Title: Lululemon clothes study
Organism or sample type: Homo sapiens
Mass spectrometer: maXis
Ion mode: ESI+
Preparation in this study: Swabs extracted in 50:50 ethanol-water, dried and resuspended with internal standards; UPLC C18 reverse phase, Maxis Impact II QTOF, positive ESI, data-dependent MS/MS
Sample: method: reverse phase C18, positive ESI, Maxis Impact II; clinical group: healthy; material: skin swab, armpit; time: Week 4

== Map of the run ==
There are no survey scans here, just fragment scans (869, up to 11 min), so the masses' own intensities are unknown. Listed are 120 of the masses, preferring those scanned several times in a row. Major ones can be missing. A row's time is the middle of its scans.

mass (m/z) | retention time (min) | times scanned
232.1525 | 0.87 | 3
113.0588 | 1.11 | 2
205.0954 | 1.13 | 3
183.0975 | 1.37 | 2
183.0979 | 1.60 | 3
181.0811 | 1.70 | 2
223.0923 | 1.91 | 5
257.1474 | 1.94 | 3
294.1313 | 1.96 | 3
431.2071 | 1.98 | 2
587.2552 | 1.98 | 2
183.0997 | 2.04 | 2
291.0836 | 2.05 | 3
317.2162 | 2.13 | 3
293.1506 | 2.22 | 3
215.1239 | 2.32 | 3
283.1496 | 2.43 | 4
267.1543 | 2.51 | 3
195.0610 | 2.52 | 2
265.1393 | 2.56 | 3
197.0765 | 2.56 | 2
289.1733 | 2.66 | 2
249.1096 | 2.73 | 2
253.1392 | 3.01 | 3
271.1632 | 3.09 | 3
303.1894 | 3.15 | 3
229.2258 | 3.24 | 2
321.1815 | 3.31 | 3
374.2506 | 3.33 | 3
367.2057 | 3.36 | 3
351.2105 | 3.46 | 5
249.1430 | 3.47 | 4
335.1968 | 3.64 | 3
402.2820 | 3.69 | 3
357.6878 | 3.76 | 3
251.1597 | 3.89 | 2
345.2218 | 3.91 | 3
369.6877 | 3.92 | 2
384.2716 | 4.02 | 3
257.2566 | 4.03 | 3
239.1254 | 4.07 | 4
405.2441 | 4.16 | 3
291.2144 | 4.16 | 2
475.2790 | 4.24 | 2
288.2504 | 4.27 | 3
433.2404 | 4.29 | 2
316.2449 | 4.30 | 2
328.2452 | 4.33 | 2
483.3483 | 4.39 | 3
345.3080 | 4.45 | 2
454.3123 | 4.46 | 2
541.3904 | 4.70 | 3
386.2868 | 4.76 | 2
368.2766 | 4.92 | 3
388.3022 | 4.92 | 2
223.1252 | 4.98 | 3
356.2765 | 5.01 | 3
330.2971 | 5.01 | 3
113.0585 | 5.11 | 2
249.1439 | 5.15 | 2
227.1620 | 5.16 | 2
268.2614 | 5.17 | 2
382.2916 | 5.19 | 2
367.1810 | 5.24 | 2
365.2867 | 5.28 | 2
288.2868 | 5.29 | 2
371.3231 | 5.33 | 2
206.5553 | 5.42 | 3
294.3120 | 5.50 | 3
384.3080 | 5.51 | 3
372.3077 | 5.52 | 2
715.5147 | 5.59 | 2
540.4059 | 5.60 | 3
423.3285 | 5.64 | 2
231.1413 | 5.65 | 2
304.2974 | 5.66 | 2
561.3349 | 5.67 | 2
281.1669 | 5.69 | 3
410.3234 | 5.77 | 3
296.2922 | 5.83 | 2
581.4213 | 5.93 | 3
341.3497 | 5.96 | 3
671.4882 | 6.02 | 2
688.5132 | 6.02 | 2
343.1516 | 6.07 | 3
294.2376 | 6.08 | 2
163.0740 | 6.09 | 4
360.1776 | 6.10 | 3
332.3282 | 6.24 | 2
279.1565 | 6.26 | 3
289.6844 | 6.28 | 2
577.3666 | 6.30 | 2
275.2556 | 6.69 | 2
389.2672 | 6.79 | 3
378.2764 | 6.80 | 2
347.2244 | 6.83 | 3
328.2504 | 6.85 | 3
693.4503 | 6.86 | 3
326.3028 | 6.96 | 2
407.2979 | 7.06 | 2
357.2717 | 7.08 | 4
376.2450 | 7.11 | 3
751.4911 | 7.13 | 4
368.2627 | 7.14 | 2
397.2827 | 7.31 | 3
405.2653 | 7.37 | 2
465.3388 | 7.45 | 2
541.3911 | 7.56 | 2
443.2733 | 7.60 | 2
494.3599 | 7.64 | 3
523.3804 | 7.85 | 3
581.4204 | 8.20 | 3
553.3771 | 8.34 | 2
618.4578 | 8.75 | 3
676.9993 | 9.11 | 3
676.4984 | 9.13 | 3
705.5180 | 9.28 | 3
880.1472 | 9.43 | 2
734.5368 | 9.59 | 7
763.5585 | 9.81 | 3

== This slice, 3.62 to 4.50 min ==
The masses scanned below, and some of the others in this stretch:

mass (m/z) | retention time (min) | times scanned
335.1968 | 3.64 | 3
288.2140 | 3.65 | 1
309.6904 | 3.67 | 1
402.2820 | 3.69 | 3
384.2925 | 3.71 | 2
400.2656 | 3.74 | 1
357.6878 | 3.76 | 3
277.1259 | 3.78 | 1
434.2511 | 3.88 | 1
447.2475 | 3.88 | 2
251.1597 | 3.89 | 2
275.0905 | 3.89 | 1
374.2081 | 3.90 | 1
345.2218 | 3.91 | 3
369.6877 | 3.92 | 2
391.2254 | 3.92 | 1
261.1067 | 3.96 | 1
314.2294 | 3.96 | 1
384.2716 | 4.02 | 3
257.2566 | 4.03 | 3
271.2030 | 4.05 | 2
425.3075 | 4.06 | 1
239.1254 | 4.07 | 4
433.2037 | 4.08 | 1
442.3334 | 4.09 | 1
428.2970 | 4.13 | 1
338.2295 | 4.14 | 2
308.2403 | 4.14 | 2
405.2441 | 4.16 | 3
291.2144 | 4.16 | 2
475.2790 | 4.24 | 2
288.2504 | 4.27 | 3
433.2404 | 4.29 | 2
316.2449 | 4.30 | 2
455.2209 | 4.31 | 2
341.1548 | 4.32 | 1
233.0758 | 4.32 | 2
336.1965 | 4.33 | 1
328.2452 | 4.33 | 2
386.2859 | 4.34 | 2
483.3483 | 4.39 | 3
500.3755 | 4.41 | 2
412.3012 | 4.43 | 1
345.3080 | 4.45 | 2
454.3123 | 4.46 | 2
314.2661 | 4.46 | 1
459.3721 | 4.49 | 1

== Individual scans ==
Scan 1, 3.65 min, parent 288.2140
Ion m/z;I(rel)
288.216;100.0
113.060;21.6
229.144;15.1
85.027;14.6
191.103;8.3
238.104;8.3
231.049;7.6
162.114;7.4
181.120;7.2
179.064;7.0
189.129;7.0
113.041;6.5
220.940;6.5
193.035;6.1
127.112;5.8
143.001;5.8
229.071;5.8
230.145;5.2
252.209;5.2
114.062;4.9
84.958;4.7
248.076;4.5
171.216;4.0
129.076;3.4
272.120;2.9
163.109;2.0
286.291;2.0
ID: Ion formula C15H30NO4+; adduct and structure open. This scan alone may not settle the call.

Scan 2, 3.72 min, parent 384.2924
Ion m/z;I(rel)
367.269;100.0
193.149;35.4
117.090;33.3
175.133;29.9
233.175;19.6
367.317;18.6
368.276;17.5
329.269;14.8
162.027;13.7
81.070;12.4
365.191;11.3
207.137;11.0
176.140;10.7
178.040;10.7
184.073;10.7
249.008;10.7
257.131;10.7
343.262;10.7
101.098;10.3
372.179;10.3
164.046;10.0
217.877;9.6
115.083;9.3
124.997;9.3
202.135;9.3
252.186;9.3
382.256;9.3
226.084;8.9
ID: Losses from the precursor: NH3 to 367.269. No formula scored well. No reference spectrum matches.

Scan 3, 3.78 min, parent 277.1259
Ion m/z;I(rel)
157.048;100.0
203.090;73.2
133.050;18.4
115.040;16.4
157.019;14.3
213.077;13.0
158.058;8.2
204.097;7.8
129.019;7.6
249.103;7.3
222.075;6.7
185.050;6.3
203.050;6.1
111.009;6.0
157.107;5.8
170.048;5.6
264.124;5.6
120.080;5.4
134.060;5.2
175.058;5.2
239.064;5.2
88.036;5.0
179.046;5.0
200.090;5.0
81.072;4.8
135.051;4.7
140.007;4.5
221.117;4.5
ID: [M+H]+ of C12H20O7; best candidate, uncertain: Triethyl citrate, CCOC(=O)CC(O)(CC(=O)OCC)C(=O)OCC. Confidence 0.58. Likely class: Carboxylic acids and derivatives.
Chance of each structure for C12H20O7 [M+H]+: Triethyl citrate, CCOC(=O)CC(O)(CC(=O)OCC)C(=O)OCC (0.58); other (0.42)
Peaks: 213.077 = C10H13O5+; 203.090 = C9H15O5+ (C3H6O2 lost); 157.048 = C7H9O4+; 133.050 = C5H9O4+; 129.019 = C5H5O4+; 115.040 = C5H7O3+; 111.009 = C5H3O3+; 81.072 = C6H9+

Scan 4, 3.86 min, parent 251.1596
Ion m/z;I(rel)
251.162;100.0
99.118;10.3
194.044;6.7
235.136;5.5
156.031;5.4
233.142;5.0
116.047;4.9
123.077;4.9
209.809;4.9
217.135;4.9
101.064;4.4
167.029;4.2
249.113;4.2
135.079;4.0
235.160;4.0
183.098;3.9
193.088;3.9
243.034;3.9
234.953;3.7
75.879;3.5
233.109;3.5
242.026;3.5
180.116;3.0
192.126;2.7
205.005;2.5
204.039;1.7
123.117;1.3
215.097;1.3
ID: Losses from the precursor: C5H8 to 183.098. Fragments with one fitting formula: 99.118 C7H15+. No formula scored well. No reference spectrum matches.

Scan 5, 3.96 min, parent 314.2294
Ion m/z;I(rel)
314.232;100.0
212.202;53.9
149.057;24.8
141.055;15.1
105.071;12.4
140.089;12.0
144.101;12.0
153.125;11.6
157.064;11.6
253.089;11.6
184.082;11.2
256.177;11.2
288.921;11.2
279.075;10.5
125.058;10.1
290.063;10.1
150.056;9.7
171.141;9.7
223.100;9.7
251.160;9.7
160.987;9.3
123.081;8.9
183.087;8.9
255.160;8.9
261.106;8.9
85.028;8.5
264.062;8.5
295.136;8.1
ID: Tentative composition C17H32NO4+. This scan alone may not settle the call.

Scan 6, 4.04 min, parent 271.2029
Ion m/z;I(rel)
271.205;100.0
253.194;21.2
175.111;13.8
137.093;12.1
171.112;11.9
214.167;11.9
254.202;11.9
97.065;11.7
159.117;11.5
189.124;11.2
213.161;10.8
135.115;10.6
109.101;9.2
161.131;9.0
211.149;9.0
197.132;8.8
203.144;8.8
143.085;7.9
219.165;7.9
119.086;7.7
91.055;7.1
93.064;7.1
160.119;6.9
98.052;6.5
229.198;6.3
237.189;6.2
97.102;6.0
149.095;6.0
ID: Ion formula C19H27O+; adduct and structure open. This scan alone may not settle the call. Confidence 0.91.
Chance of each structure: Dehydroepiandrosterone, CC12CCC3C(CC=C4CC(O)CCC43C)C1CCC2=O as [M+H-H2O]+ (0.05); CC12CCC3C(CC=C4C=CCCC43C)C1CC(=O)C2 as [M+H]+ (0.04); CC12CCC3C(CCC4CC=CCC43C)C1C=CC2=O as [M+H]+ (0.04); C=C1CCC2C(=CCC3C2CCC2(C)C(=O)CCC32)C1 as [M+H]+ (0.03); other (0.84)
Peaks: 271.205 = C19H27O+ (precursor); 253.194 = C19H25+ (H2O lost); 229.198 = C17H25+ (C2H2O lost); 211.149 = C16H19+ (C3H8O lost); 203.144 = C14H19O+ (C5H8 lost); 197.132 = C15H17+ (C4H10O lost); 175.111 = C12H15O+ (C7H12 lost); 161.131 = C12H17+; 159.117 = C12H15+; 149.095 = C10H13O+; 143.085 = C11H11+; 119.086 = C9H11+; 109.101 = C8H13+; 97.102 = C7H13+; 97.065 = C6H9O+; 91.055 = C7H7+

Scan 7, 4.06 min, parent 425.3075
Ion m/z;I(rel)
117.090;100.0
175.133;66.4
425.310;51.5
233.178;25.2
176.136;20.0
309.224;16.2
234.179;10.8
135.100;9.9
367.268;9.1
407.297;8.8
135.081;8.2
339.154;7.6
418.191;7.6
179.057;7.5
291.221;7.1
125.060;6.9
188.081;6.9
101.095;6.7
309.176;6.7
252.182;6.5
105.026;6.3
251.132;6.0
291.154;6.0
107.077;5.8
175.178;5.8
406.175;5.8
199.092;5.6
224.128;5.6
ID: [M+H]+ of C21H44O8, probably PPG (7), CC(O)COC(C)COC(C)COC(C)COC(C)COC(C)COC(C)CO. This scan alone may not settle the call. Confidence 0.78.
Chance of each structure for C21H44O8 [M+H]+: PPG (7), CC(O)COC(C)COC(C)COC(C)COC(C)COC(C)COC(C)CO (0.78); other (0.22)
Peaks: 425.310 = C21H45O8+ (precursor); 407.297 = C21H43O7+ (H2O lost); 367.268 = C18H39O7+ (C3H6O lost); 309.224 = C15H33O6+; 233.178 = C12H25O4+; 179.057 = C6H11O6+; 175.133 = C9H19O3+; 135.100 = C6H15O3+; 135.081 = C9H11O+; 125.060 = C7H9O2+; 117.090 = C6H13O2+; 101.095 = C6H13O+

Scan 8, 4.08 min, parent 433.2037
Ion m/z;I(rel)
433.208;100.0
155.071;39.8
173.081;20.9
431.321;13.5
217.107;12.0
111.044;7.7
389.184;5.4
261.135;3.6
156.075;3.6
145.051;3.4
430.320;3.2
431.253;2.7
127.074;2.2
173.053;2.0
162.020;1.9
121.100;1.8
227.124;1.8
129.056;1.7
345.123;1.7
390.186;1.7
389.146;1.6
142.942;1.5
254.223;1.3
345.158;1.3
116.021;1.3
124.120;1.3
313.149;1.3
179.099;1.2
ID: [M+H]+ of C20H32O10; best candidate, uncertain: 1,4,7,14,17,20-hexaoxacyclohexacosane-8,13,21,26-tetrone, O=C1CCCCC(=O)OCCOCCOC(=O)CCCCC(=O)OCCOCCO1. Confidence 0.62. Likely class: Carboxylic acids and derivatives.
Chance of each structure for C20H32O10 [M+H]+: 1,4,7,14,17,20-hexaoxacyclohexacosane-8,13,21,26-tetrone, O=C1CCCCC(=O)OCCOCCOC(=O)CCCCC(=O)OCCOCCO1 (0.62); other (0.38)
Peaks: 433.208 = C20H33O10+ (precursor); 389.184 = C18H29O9+ (C2H4O lost); 389.146 = C17H25O10+ (C3H8 lost); 261.135 = C12H21O6+; 217.107 = C10H17O5+; 173.081 = C8H13O4+; 155.071 = C8H11O3+; 145.051 = C6H9O4+; 129.056 = C6H9O3+; 127.074 = C7H11O2+; 121.100 = C9H13+; 111.044 = C6H7O2+

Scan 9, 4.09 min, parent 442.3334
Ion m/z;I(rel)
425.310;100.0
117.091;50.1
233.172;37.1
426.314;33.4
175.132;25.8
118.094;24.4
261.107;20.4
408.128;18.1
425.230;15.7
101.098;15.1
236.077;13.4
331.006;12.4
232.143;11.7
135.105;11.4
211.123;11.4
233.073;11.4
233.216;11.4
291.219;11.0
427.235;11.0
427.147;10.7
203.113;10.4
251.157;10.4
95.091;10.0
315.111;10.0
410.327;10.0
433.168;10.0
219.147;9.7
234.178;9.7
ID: Appears at about the same time as scan 7, and together they fit one molecule, C21H44O8, as [M+H]+ there and [M+NH4]+ here. So this ion is probably C21H48NO8+.
Peaks: 425.310 = C21H45O8+ (NH3 lost); 233.172 = C12H25O4+; 175.132 = C9H19O3+; 117.091 = C6H13O2+; 101.098 = C6H13O+

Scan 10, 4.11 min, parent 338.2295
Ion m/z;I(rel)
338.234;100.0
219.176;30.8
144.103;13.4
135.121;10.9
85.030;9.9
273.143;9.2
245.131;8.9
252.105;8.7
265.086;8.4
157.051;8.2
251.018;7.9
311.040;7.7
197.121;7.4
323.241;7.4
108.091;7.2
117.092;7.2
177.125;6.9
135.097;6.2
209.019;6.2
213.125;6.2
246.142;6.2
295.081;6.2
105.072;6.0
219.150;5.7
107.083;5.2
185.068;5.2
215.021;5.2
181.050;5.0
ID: Tentative composition C19H32NO4+. This scan alone may not settle the call.

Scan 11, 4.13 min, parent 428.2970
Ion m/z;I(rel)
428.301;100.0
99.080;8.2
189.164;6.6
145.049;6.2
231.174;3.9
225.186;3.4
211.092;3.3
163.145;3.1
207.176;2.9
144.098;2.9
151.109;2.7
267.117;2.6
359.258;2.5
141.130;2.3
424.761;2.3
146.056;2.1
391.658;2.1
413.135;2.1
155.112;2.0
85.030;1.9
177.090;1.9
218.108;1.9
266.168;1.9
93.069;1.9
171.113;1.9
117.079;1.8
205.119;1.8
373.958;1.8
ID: Fragments with one fitting formula: 85.030 C4H5O2+. No formula scored well. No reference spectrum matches.

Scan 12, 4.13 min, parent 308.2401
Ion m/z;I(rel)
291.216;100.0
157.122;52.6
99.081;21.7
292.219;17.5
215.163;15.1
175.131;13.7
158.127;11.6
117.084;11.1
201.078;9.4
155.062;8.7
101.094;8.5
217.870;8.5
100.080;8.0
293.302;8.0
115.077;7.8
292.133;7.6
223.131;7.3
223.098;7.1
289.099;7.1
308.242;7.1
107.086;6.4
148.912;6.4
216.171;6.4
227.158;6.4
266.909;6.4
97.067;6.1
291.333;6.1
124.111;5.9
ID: Likely formula C15H30O5 ([M+NH4]+, ion C15H34NO5+). This scan alone may not settle the call. Confidence 0.78.
Chance of each structure for C15H30O5 [M+NH4]+: C=CCOCC(C)OCC(C)OCC(C)OCC(C)O (0.11); other (0.89)
Peaks: 308.242 = C15H34NO5+ (precursor); 291.216 = C15H31O5+ (NH3 lost); 215.163 = C12H23O3+; 157.122 = C9H17O2+; 115.077 = C6H11O2+; 107.086 = C8H11+; 101.094 = C6H13O+; 99.081 = C6H11O+; 97.067 = C6H9O+

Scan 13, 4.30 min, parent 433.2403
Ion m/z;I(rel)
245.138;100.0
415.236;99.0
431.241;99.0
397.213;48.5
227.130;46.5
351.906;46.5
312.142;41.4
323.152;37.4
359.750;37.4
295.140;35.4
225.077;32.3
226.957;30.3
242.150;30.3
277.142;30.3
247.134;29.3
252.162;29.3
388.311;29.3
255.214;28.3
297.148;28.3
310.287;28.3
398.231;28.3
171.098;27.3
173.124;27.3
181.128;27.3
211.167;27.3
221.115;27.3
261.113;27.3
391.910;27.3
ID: Ion formula C21H37O9+; adduct and structure open. This scan alone may not settle the call.

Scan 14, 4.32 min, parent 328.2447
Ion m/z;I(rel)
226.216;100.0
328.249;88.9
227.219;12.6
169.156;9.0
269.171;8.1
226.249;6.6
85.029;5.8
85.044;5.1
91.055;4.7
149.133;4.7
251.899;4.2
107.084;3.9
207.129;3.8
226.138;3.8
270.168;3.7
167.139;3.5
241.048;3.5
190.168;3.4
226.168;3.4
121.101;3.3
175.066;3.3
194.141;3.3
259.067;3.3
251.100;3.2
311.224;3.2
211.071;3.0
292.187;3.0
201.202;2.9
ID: A weak lead: CAR 11:1, C18H33NO4, [M+H]+. This scan alone may not settle the call. Confidence 0.53.
Peaks: 328.249 = C18H34NO4+ (precursor); 226.216 = C14H28NO+; 149.133 = C11H17+; 91.055 = C7H7+; 85.029 = C4H5O2+

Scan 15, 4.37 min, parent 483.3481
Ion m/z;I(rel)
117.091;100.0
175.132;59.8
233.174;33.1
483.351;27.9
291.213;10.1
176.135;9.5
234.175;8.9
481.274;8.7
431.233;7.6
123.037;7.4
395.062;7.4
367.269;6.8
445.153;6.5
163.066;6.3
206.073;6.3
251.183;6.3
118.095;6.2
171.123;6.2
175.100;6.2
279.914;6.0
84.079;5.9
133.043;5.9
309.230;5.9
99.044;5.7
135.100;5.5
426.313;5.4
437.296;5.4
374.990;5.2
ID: [M+H]+ of C24H50O9, probably PPG (8), CC(O)COC(C)COC(C)COC(C)COC(C)COC(C)COC(C)COC(C)CO. Confidence 0.82.
Chance of each structure for C24H50O9 [M+H]+: PPG (8), CC(O)COC(C)COC(C)COC(C)COC(C)COC(C)COC(C)COC(C)CO (0.82); other (0.18)
Peaks: 483.351 = C24H51O9+ (precursor); 367.269 = C18H39O7+; 309.230 = C15H33O6+; 251.183 = C12H27O5+; 233.174 = C12H25O4+; 175.132 = C9H19O3+; 117.091 = C6H13O2+; 99.044 = C5H7O2+

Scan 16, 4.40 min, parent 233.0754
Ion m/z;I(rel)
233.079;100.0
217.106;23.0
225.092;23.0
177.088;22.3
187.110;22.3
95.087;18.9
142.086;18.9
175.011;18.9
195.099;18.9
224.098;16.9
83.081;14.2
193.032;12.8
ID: Tentative composition C11H14NaO4+. This scan alone may not settle the call.

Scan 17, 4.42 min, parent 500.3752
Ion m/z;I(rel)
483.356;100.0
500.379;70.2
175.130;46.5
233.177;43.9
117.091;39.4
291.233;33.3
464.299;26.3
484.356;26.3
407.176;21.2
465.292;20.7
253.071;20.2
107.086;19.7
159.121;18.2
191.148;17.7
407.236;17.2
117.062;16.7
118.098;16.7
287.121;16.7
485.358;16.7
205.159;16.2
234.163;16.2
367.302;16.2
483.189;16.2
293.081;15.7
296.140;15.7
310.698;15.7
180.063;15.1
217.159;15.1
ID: Elutes with scan 15, and together they fit one molecule, C24H50O9, as [M+H]+ there and [M+NH4]+ here. That would make the ion C24H54NO9+.

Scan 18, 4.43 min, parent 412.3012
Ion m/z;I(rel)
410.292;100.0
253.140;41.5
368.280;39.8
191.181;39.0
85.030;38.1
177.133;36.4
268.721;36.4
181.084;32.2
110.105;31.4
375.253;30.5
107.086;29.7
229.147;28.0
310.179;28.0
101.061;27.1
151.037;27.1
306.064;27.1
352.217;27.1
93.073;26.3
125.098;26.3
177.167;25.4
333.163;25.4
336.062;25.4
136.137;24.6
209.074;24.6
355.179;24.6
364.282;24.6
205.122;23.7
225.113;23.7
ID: Tentative composition C23H42NO5+. This scan alone may not settle the call.

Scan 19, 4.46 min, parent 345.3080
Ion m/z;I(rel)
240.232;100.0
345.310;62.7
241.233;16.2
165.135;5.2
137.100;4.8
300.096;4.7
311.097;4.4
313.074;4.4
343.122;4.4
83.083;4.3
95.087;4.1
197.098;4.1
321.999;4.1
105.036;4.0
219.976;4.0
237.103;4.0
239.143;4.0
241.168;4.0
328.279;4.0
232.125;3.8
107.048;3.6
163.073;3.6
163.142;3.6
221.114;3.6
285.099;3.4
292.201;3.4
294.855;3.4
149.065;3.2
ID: Candidate ion formulas, none certain: C19H41N2O3+ 0.17. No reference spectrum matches.

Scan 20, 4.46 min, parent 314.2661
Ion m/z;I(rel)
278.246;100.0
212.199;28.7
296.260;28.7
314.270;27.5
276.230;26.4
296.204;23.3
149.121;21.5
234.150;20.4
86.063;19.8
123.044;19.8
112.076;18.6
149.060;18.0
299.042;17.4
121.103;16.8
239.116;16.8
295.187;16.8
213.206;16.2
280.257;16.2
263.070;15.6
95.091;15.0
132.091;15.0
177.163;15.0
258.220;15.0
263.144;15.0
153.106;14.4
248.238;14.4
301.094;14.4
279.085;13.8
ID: Tentative composition C18H36NO3+.

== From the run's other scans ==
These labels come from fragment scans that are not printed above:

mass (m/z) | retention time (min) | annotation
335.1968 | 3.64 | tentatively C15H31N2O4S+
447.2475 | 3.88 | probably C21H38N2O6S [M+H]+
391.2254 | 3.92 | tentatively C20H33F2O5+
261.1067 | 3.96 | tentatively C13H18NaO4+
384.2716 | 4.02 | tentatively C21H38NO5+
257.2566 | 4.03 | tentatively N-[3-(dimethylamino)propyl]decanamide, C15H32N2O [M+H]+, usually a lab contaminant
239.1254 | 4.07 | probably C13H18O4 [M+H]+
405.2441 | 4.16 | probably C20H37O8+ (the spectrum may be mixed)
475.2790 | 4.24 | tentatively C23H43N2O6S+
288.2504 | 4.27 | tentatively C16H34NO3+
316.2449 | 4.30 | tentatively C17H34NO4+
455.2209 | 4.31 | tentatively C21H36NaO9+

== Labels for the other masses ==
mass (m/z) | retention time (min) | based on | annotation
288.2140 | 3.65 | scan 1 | probably C15H30NO4+
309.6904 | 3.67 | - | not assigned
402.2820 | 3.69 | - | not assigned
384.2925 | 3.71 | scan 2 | not assigned
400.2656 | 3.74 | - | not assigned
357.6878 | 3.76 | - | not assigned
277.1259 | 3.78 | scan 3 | tentatively Triethyl citrate, C12H20O7 [M+H]+, usually a lab contaminant
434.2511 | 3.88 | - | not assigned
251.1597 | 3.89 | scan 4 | not assigned
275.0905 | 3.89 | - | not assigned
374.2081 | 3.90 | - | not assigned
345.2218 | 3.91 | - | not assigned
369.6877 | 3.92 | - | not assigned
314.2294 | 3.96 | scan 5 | tentatively C17H32NO4+
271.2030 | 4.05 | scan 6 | probably C19H27O+
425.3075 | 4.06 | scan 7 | likely PPG (7), C21H44O8 [M+H]+, usually a lab contaminant
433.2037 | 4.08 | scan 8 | tentatively 1,4,7,14,17,20-hexaoxacyclohexacosane-8,13,21,26-tetrone, C20H32O10 [M+H]+, usually a lab contaminant
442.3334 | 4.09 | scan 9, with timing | probably [M+NH4]+ of the molecule that gives 425.3075 (likely PPG (7)), usually a lab contaminant
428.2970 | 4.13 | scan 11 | not assigned
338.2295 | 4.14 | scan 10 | tentatively C19H32NO4+
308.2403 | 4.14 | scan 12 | probably C15H30O5 [M+NH4]+
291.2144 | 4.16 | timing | probably [M+H]+ of the molecule that gives 308.2403 (C15H30O5)
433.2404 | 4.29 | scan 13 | probably C21H37O9+
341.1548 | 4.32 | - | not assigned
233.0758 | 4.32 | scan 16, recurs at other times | tentatively C11H14NaO4+ (perhaps background, or a peak's tail)
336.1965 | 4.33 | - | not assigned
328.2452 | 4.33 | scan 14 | tentatively CAR 11:1, C18H33NO4 [M+H]+
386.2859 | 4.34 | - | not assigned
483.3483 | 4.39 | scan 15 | likely PPG (8), C24H50O9 [M+H]+, usually a lab contaminant
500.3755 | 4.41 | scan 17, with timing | probably [M+NH4]+ of the molecule that gives 483.3483 (likely PPG (8)), usually a lab contaminant
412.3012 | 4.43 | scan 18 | tentatively C23H42NO5+
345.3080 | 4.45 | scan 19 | not assigned
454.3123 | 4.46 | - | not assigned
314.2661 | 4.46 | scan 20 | tentatively C18H36NO3+
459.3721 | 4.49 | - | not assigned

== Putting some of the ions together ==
- At 4.06 min, 2 masses probably come from one molecule, likely PPG (7) (C21H44O8), usually a lab contaminant: 425.3075 [M+H]+ and 442.3334 [M+NH4]+.
- At 4.14 min, 2 masses probably come from one molecule, C15H30O5: 308.2403 [M+NH4]+ and 291.2144 [M+H]+.
- At 4.39 min, 2 masses probably come from one molecule, likely PPG (8) (C24H50O9), usually a lab contaminant: 483.3483 [M+H]+ and 500.3755 [M+NH4]+.